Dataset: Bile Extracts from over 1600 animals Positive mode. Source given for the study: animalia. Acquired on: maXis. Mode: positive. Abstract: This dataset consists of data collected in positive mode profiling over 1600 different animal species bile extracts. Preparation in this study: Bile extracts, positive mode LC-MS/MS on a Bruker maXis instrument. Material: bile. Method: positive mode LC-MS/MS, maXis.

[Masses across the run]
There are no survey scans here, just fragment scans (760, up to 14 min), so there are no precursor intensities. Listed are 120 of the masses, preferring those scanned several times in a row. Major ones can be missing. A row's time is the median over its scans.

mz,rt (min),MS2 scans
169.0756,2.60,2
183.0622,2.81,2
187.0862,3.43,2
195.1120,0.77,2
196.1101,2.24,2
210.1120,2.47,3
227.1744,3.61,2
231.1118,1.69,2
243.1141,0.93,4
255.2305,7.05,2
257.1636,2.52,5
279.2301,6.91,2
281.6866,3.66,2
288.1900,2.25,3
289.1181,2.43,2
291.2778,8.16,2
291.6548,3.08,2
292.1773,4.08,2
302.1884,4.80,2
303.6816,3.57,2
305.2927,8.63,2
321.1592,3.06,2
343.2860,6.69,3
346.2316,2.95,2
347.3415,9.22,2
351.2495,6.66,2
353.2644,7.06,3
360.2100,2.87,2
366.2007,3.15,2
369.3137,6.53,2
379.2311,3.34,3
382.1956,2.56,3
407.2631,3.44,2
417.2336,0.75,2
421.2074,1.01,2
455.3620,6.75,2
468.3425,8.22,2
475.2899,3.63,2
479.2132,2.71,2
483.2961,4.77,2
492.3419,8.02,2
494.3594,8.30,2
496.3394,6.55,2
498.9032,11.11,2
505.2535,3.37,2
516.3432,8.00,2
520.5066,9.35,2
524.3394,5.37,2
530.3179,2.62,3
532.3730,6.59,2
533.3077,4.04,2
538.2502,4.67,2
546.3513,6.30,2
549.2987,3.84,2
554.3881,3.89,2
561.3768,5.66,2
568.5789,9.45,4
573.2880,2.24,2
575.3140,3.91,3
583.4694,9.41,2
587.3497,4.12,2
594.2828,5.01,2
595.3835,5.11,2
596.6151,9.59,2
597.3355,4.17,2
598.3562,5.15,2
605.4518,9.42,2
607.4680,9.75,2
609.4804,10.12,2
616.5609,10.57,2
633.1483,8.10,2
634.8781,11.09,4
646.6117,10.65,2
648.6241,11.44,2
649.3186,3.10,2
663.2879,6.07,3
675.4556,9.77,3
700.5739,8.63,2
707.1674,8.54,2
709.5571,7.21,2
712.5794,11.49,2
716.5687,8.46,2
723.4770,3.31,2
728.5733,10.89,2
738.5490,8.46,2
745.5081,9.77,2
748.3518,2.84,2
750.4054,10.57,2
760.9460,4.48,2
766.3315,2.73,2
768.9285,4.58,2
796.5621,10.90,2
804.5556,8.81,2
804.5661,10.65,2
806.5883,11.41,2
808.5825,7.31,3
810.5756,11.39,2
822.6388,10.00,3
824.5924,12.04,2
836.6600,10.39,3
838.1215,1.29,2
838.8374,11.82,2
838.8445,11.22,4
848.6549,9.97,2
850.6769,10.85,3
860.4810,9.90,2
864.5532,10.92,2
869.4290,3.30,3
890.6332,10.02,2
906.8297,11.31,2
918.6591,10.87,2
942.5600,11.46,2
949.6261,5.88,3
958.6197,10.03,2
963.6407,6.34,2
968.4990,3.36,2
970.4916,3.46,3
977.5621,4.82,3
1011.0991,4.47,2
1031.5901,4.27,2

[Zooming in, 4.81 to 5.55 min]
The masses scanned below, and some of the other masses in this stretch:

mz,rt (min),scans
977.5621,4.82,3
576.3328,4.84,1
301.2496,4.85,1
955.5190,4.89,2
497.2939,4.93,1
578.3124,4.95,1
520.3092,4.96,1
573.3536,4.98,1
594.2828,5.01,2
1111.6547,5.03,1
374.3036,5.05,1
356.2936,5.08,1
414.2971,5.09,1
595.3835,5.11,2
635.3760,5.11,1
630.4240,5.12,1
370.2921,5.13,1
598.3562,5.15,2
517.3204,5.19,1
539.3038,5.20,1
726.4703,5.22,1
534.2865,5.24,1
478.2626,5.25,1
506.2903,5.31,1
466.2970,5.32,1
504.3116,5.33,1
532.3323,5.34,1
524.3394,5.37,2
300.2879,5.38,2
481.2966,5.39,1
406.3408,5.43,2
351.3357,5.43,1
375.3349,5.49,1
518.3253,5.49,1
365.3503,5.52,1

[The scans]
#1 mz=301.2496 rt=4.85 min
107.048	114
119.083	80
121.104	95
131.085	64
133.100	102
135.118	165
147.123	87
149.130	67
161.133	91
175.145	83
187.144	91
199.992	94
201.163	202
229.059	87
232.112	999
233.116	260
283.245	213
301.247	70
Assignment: Ion formula probably C21H33O+. This scan alone may not settle the call. Much of the strong signal is not assigned to this ion.

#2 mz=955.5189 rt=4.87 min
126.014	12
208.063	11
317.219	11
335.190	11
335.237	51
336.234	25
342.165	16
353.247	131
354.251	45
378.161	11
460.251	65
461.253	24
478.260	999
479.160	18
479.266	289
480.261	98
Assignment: C52H79N2O10S2+; most likely C26H39NO5S as [2M+H]+. No structure assigned. Likely class: Steroids and steroid derivatives. Another ion of the same compound would help confirm this.

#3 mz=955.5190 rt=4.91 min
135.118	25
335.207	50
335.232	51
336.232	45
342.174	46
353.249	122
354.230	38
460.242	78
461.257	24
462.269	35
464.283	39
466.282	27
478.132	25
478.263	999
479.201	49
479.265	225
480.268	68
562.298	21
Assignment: Ion formula probably C52H79N2O10S2+. Another ion of the same compound would help confirm this.

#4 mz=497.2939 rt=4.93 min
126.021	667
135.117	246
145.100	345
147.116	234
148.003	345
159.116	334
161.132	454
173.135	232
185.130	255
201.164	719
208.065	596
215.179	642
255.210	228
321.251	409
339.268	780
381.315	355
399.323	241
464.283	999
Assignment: Ion formula probably C27H45O6S+. Likely class: Steroids and steroid derivatives. This scan alone may not settle the call.
Peak assignments:
  399.323 C27H43O2+ (loss of H2O4S)
  381.315 C24H45OS+
  255.210 C19H27+
  215.179 C16H23+
  201.164 C15H21+
  185.130 C14H17+
  173.135 C10H21S+
  161.132 C12H17+
  159.116 C12H15+
  147.116 C11H15+
  145.100 C11H13+
  135.117 C10H15+

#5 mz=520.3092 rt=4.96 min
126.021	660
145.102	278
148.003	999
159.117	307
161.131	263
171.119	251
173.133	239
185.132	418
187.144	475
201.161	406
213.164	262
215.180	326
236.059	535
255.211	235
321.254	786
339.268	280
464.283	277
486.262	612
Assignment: Ion formula probably C29H46NO5S+. This scan alone may not settle the call.
Peak assignments:
  486.262 C28H40NO4S+
  464.283 C26H42NO4S+ (loss of C3H4O)
  321.254 C24H33+
  236.059 C8H14NO5S+
  213.164 C16H21+
  185.132 C14H17+
  173.133 C13H17+
  171.119 C10H19S+
  161.131 C12H17+
  159.117 C12H15+
  145.102 C11H13+
  126.021 C2H8NO3S+
Ranked candidates for C29H49NO7S [M+H-2H2O]+:
  CC(C(=O)CCC(C)C1CCC2C3C(O)CC4CC(O)CCC4(C)C3CCC12C)C(=O)NCCS(=O)(=O)O (in silico), p=11%
  something else, p=89%

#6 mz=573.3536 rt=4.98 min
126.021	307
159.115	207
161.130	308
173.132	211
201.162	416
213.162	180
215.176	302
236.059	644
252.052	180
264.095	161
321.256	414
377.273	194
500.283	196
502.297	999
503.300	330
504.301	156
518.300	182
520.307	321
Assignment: C29H53N2O7S+; most likely C29H49NO7S as [M+NH4]+. No structure assigned. Likely class: Steroids and steroid derivatives.
Peak assignments:
  520.307 C29H46NO5S+ (loss of 2 H2O + NH3)
  502.297 C29H44NO4S+
  321.256 C16H37N2O2S+
  252.052 C8H14NO6S+
  236.059 C8H14NO5S+
  215.176 C11H23N2O2+
  213.162 C16H21+
  201.162 C15H21+
  173.132 C13H17+
  161.130 C12H17+
  159.115 C12H15+
  126.021 C2H8NO3S+
Ranked candidates for C29H49NO7S [M+NH4]+:
  CC(C(=O)CCC(C)C1CCC2C3C(O)CC4CC(O)CCC4(C)C3CCC12C)C(=O)NCCS(=O)(=O)O (in silico), p=15%
  something else, p=85%

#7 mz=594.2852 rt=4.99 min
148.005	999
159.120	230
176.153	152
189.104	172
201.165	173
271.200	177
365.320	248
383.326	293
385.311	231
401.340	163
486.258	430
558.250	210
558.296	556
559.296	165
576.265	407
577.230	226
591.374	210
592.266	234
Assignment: Comes out with scan 6, and together they fit one molecule, C29H49NO7S, as [M+NH4]+ there and [M+K]+ here. That would make the ion C29H49KNO7S+.
Peak assignments:
  486.258 C26H41KNO5+
  383.326 C27H43O+
  201.165 C12H25S+
  189.104 C11H18K+
  159.120 C9H19S+
  148.005 C4H6NO3S+

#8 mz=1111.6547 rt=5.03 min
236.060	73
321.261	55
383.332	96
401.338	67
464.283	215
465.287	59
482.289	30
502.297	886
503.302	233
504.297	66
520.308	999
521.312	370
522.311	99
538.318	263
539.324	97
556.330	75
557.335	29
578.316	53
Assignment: Appears at about the same time as scan 6, and the two masses fit one molecule, C29H49NO7S, as [M+NH4]+ there and [2M+H]+ here. So this ion is probably C58H99N2O14S2+.

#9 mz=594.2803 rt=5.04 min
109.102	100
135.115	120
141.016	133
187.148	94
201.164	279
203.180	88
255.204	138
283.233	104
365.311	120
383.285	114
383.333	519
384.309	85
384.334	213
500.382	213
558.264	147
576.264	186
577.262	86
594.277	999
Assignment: Elutes with scan 6, and together they fit one molecule, C29H49NO7S, as [M+NH4]+ there and [M+K]+ here. Without that clue: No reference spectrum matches. No confident formula. Small ions: 109.102 C8H13+.

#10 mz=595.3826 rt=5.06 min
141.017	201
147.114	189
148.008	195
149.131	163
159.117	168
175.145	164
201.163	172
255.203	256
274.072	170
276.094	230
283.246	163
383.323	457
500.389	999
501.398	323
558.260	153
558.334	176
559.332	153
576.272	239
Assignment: Ion formula probably C33H55O9+. This scan alone may not settle the call.

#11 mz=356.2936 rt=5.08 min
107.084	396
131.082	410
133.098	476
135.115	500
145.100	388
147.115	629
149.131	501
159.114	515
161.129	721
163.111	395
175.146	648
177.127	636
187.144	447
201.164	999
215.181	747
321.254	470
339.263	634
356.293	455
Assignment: Ion formula probably C24H38NO+.
Peak assignments:
  356.293 C24H38NO+ precursor
  321.254 C24H33+ (loss of H2O + NH3)
  201.164 C15H21+
  177.127 C12H17O+
  175.146 C13H19+
  163.111 C11H15O+
  149.131 C11H17+
  147.115 C11H15+
  145.100 C11H13+
  135.115 C10H15+
  107.084 C8H11+
Ranked candidates for C24H41NO3 [M+H-2H2O]+:
  CC(CCC(N)=O)C1CCC2C3C(O)CC4CC(O)CCC4(C)C3CCC12C, p=23%
  CC(CCC(N)=O)C1CCC2C3CC(O)C4CC(O)CCC4(C)C3CCC12C (in silico), p=7%
  something else, p=70%

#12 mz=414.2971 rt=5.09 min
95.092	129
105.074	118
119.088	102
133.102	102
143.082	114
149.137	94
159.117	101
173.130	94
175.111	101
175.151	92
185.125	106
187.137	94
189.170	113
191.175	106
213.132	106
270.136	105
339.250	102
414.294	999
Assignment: Ion formula C26H40NO3+; adduct and structure open. This scan alone may not settle the call.

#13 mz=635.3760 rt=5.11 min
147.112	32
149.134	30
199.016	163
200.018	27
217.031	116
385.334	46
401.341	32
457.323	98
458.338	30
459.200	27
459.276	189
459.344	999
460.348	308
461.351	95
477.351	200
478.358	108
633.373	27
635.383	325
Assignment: C33H56NaO10+; most likely C33H56O10 as [M+Na]+. No structure assigned. Likely class: Steroids and steroid derivatives.
Peak assignments:
  459.344 C27H48NaO4+
  457.323 C27H46NaO4+
  217.031 C6H10NaO7+
Ranked candidates for C33H56O10 [M+Na]+:
  cholestane-3,7,12,25-tetrol-3-glucuronide, CC(CCCC(C)(C)O)C1CCC2C3C(O)CC4CC(OC5OC(C(=O)O)C(O)C(O)C5O)CCC4(C)C3CC(O)C12C, p=17%
  CC(C)CC(CC(C)C1CCC2C3C(O)CC4CC(O)CCC4(C)C3CC(O)C12C)OC1OC(C(=O)O)C(O)C(O)C1O, p=3%
  something else, p=80%

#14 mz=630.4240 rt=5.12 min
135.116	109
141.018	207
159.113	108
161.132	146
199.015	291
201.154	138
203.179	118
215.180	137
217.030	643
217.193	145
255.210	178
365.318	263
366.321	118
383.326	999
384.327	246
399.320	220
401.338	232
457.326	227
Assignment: Elutes with scan 13, and the two masses fit one molecule, C33H56O10, as [M+Na]+ there and [M+NH4]+ here. The ion is then C33H60NO10+.

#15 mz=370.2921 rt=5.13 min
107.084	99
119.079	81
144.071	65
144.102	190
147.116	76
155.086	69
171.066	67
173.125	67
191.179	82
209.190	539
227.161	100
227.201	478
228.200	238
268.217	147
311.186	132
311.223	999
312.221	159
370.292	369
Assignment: Ion formula probably C21H40NO4+.
Peak assignments:
  370.292 C21H40NO4+ precursor
  311.223 C18H31O4+ (loss of C3H9N)
  227.201 C14H27O2+
  209.190 C14H25O+
  191.179 C14H23+
  155.086 C12H11+
  147.116 C11H15+
  144.102 C7H14NO2+
  107.084 C8H11+

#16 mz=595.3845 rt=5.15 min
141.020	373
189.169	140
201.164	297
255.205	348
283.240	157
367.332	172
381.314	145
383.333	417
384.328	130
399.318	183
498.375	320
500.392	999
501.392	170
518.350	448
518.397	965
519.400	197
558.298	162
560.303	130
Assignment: Ion formula probably C33H55O9+. This scan alone may not settle the call.

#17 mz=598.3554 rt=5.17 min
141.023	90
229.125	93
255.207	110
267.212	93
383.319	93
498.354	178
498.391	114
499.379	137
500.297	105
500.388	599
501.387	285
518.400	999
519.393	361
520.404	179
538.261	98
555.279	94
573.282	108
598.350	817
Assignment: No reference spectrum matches. No confident formula. Neutral losses: SO3 to 518.400.

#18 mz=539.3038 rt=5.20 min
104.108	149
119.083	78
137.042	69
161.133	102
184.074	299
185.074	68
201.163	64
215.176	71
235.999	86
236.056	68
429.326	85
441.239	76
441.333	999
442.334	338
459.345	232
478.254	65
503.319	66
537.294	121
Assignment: Ion formula probably C27H48NaO7S+. This scan alone may not settle the call.
Peak assignments:
  459.345 C27H48NaO4+ (loss of SO3)
  441.333 C27H46NaO3+ (loss of H2O4S)
  201.163 C15H21+
  161.133 C12H17+
  137.042 C8H9S+

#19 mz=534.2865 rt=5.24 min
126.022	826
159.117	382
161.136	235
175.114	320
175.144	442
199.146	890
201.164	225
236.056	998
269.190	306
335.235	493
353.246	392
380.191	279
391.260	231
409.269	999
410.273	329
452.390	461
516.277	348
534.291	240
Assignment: Ion formula probably C27H45NNaO6S+. This scan alone may not settle the call.
Peak assignments:
  516.277 C27H43NNaO5S+ (loss of H2O)
  409.269 C25H38NaO3+
  380.191 C20H30NO4S+
  201.164 C15H21+
  175.114 C9H19OS+
  161.136 C9H21S+
  159.117 C12H15+
  126.022 C2H8NO3S+

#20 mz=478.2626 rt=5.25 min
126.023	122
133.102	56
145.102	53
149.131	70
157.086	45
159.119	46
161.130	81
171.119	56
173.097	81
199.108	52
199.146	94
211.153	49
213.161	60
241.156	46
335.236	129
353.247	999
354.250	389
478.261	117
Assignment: C26H40NO5S+; most likely C26H39NO5S as [M+H]+. No structure assigned. Likely class: Steroids and steroid derivatives.
Peak assignments:
  478.261 C26H40NO5S+ precursor
  335.236 C24H31O+
  241.156 C17H21O+
  213.161 C16H21+
  199.146 C15H19+
  173.097 C9H17OS+
  171.119 C10H19S+
  159.119 C9H19S+
  157.086 C8H13O3+
  149.131 C11H17+
  145.102 C11H13+
  133.102 C10H13+
  126.023 C2H8NO3S+

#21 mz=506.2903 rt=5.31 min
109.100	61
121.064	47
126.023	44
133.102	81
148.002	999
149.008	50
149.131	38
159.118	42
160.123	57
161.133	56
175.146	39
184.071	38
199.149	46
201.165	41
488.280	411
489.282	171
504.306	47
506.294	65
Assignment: C26H45NNaO5S+; most likely C26H45NO5S as [M+Na]+. No structure assigned.
Peak assignments:
  506.294 C26H45NNaO5S+ precursor
  488.280 C26H43NNaO4S+ (loss of H2O)
  201.165 C12H25S+
  161.133 C12H17+
  133.102 C10H13+
  126.023 C2H8NO3S+
  121.064 C8H9O+
Ranked candidates for C26H45NO5S [M+Na]+:
  CC(CCC(=O)NCCS(=O)(=O)O)C1CCC2C3C(O)CC4CCCCC4(C)C3CCC12C, p=10%
  Taurolithocholic acid, CC(CCC(=O)NCCS(=O)(=O)O)C1CCC2C3CCC4CC(O)CCC4(C)C3CCC12C, p=7%
  something else, p=83%

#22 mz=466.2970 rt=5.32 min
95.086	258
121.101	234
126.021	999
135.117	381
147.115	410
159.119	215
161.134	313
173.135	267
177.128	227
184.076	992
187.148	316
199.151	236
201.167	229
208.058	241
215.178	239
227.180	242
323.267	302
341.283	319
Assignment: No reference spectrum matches. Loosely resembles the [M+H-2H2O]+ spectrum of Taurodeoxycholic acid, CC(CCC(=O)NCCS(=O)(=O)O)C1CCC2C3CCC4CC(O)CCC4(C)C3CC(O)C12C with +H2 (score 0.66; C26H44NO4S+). Ranked ion formulas (unconfirmed): C26H44NO4S+ 0.69. Under C26H44NO4S+: fragment formulas: 227.180 C17H23+, 215.178 C16H23+, 208.058 C10H10NO4+, 201.167 C12H25S+, 199.151 C12H23S+, 187.148 C14H19+, 184.076 C12H10NO+, 177.128 C12H17O+, 173.135 C10H21S+, 161.134 C9H21S+, 159.119 C9H19S+, 147.115 C11H15+, 135.117 C10H15+, 126.021 C2H8NO3S+, 121.101 C9H13+, 95.086 C7H11+.

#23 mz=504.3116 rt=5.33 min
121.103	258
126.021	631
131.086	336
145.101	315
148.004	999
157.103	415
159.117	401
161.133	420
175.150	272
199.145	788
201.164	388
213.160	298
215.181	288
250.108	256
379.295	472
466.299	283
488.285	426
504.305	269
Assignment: Ion formula probably C29H46NO4S+. Possibly formed in the source.
Peak assignments:
  488.285 C28H42NO4S+ (loss of CH4)
  466.299 C26H44NO4S+ (loss of C3H2)
  379.295 C27H39O+
  175.150 C10H23S+
  161.133 C12H17+
  159.117 C12H15+
  157.103 C9H17S+
  145.101 C11H13+
  131.086 C10H11+
  126.021 C2H8NO3S+

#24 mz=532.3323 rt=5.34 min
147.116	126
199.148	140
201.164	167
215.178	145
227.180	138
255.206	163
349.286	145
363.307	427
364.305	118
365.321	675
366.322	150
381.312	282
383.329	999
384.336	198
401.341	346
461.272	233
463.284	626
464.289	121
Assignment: C27H50NO7S+; most likely C27H46O7S as [M+NH4]+. No structure assigned.
Peak assignments:
  461.272 C27H41O4S+
  401.341 C24H49O2S+
  383.329 C24H47OS+
  365.321 C24H45S+
  349.286 C26H37+
  215.178 C16H23+
  199.148 C15H19+
  147.116 C11H15+

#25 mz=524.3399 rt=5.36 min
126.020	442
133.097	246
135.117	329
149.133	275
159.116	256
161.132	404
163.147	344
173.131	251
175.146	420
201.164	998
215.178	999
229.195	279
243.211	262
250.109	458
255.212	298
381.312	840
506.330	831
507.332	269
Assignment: [M+H-H2O]+ of C29H51NO6S; a weak lead is 3alpha,7alpha-dihydroxy-5beta-cholestan-26-oyl taurine, CC(CCCC(C)C1CCC2C3C(O)CC4CC(O)CCC4(C)C3CCC12C)C(=O)NCCS(=O)(=O)O or something close to it.
Peak assignments:
  506.330 C29H48NO4S+ (loss of H2O)
  381.312 C27H41O+
  250.109 C10H20NO4S+
  229.195 C17H25+
  215.178 C16H23+
  201.164 C15H21+
  175.146 C13H19+
  173.131 C13H17+
  163.147 C12H19+
  161.132 C12H17+
  159.116 C12H15+
  149.133 C11H17+
  135.117 C10H15+
  126.020 C2H8NO3S+
Ranked candidates for C29H51NO6S [M+H-H2O]+:
  3alpha,7alpha-dihydroxy-5beta-cholestan-26-oyl taurine, CC(CCCC(C)C1CCC2C3C(O)CC4CC(O)CCC4(C)C3CCC12C)C(=O)NCCS(=O)(=O)O, p=41%
  something else, p=59%

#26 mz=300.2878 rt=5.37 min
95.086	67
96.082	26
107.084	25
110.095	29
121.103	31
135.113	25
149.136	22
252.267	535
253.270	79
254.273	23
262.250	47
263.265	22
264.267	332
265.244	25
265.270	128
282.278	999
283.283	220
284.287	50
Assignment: C18H38NO2+; most likely C18H37NO2 as [M+H]+. No structure assigned. This scan alone may not settle the call.
Peak assignments:
  282.278 C18H36NO+ (loss of H2O)
  264.267 C18H34N+ (loss of 2 H2O)
  252.267 C17H34N+ (loss of CH4O2)
  95.086 C7H11+

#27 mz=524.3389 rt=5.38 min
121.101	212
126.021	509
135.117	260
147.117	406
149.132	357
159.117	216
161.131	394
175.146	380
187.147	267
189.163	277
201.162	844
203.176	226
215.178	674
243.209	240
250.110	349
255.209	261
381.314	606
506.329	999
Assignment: [M+H-H2O]+ of C29H51NO6S; a weak lead is 3alpha,7alpha-dihydroxy-5beta-cholestan-26-oyl taurine, CC(CCCC(C)C1CCC2C3C(O)CC4CC(O)CCC4(C)C3CCC12C)C(=O)NCCS(=O)(=O)O or something close to it. Likely class: Steroids and steroid derivatives.
Peak assignments:
  506.329 C29H48NO4S+ (loss of H2O)
  255.209 C19H27+
  250.110 C10H20NO4S+
  243.209 C18H27+
  215.178 C16H23+
  201.162 C15H21+
  189.163 C14H21+
  187.147 C14H19+
  175.146 C13H19+
  161.131 C12H17+
  159.117 C12H15+
  149.132 C11H17+
  147.117 C11H15+
  135.117 C10H15+
  126.021 C2H8NO3S+
  121.101 C9H13+
Ranked candidates for C29H51NO6S [M+H-H2O]+:
  3alpha,7alpha-dihydroxy-5beta-cholestan-26-oyl taurine, CC(CCCC(C)C1CCC2C3C(O)CC4CC(O)CCC4(C)C3CCC12C)C(=O)NCCS(=O)(=O)O, p=41%
  something else, p=59%

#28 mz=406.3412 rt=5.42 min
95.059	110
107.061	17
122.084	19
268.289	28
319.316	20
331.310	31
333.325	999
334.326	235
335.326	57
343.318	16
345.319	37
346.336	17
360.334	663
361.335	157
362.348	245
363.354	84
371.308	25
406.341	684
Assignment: C24H44N3O2+; most likely C24H43N3O2 as [M+H]+. No structure assigned. Likely class: Carboxylic acids and derivatives.
Peak assignments:
  406.341 C24H44N3O2+ precursor
  362.348 C23H44N3+ (loss of CO2)
  360.334 C23H42N3+ (loss of CH2O2)
  333.325 C22H41N2+ (loss of C2H3NO2)
  95.059 C5H7N2+

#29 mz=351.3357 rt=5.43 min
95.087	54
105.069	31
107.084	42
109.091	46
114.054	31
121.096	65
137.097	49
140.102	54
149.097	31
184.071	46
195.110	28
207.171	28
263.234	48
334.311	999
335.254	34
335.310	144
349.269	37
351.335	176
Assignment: Tentatively the lipid FA 18:2 amide of putrescine (C22H42N2O, [M+H]+).
Peak assignments:
  351.335 C22H43N2O+ precursor
  334.311 C22H40NO+ (loss of NH3)
  263.234 C18H31O+ (loss of C4H12N2)
  137.097 C9H13O+
  107.084 C8H11+

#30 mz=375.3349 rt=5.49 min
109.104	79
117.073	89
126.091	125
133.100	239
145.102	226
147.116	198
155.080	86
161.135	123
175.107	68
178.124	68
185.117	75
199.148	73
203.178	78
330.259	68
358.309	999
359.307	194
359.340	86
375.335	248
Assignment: Tentatively the lipid FA 20:4 amide of putrescine (C24H42N2O, [M+H]+).
Peak assignments:
  375.335 C24H43N2O+ precursor
  359.307 C23H39N2O+ (loss of CH4)
  358.309 C24H40NO+ (loss of NH3)
  203.178 C15H23+
  199.148 C15H19+
  147.116 C11H15+
  145.102 C11H13+
  133.100 C10H13+
  126.091 C7H12NO+

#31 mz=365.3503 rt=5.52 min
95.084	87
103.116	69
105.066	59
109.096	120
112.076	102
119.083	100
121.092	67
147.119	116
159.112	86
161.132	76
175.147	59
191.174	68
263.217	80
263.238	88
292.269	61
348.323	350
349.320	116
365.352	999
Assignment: C23H45N2O+; most likely C23H44N2O as [M+H]+. No structure assigned.

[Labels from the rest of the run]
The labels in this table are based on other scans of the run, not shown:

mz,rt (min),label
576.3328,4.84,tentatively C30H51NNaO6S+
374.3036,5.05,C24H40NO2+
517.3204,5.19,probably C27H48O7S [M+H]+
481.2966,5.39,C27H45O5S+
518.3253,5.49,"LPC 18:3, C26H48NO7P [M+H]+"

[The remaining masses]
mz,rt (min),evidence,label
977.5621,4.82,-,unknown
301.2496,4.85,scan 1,tentatively C21H33O+ (the spectrum may be mixed)
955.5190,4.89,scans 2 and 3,probably C26H39NO5S [2M+H]+
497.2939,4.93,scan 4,tentatively C27H45O6S+
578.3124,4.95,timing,probably [M+Na]+ of the molecule that gives 573.3536 (C29H49NO7S)
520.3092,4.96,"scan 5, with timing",probably [M+H-2H2O]+ of the molecule that gives 573.3536 (C29H49NO7S)
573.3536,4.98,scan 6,probably C29H49NO7S [M+NH4]+
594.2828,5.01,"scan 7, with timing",probably [M+K]+ of the molecule that gives 573.3536 (C29H49NO7S)
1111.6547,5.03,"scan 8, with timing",probably [2M+H]+ of the molecule that gives 573.3536 (C29H49NO7S)
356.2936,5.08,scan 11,tentatively C24H38NO+
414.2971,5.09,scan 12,probably C26H40NO3+
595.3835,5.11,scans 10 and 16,tentatively C33H55O9+
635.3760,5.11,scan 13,probably C33H56O10 [M+Na]+
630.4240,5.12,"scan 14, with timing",probably [M+NH4]+ of the molecule that gives 635.3760 (C33H56O10)
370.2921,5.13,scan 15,tentatively C21H40NO4+
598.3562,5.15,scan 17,unknown
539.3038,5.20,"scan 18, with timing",probably [M+Na]+ of the molecule that gives 517.3204 (C27H48O7S)
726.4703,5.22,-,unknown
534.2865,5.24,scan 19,tentatively C27H45NNaO6S+
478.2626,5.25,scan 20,probably C26H39NO5S [M+H]+
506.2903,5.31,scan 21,probably C26H45NO5S [M+Na]+
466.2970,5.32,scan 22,unknown
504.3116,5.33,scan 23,tentatively C29H46NO4S+
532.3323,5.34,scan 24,probably C27H46O7S [M+NH4]+
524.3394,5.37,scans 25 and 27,"tentatively 3alpha,7alpha-dihydroxy-5beta-cholestan-26-oyl taurine or an isomer, C29H51NO6S [M+H-H2O]+"
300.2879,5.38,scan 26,probably C18H37NO2 [M+H]+
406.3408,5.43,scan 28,probably C24H43N3O2 [M+H]+
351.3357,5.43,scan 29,"tentatively FA 18:2 amide of putrescine, C22H42N2O [M+H]+"
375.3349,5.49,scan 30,"tentatively FA 20:4 amide of putrescine, C24H42N2O [M+H]+"
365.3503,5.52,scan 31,probably C23H44N2O [M+H]+

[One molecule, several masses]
- At 4.98 min, 5 masses probably come from one molecule, C29H49NO7S: 573.3536 [M+NH4]+, 578.3124 [M+Na]+, 594.2828 [M+K]+, 520.3092 [M+H-2H2O]+ and 1111.6547 [2M+H]+.
- At 5.11 min, 2 masses probably come from one molecule, C33H56O10: 635.3760 [M+Na]+ and 630.4240 [M+NH4]+.
- At 5.19 min, 2 masses probably come from one molecule, C27H48O7S: 517.3204 [M+H]+ and 539.3038 [M+Na]+.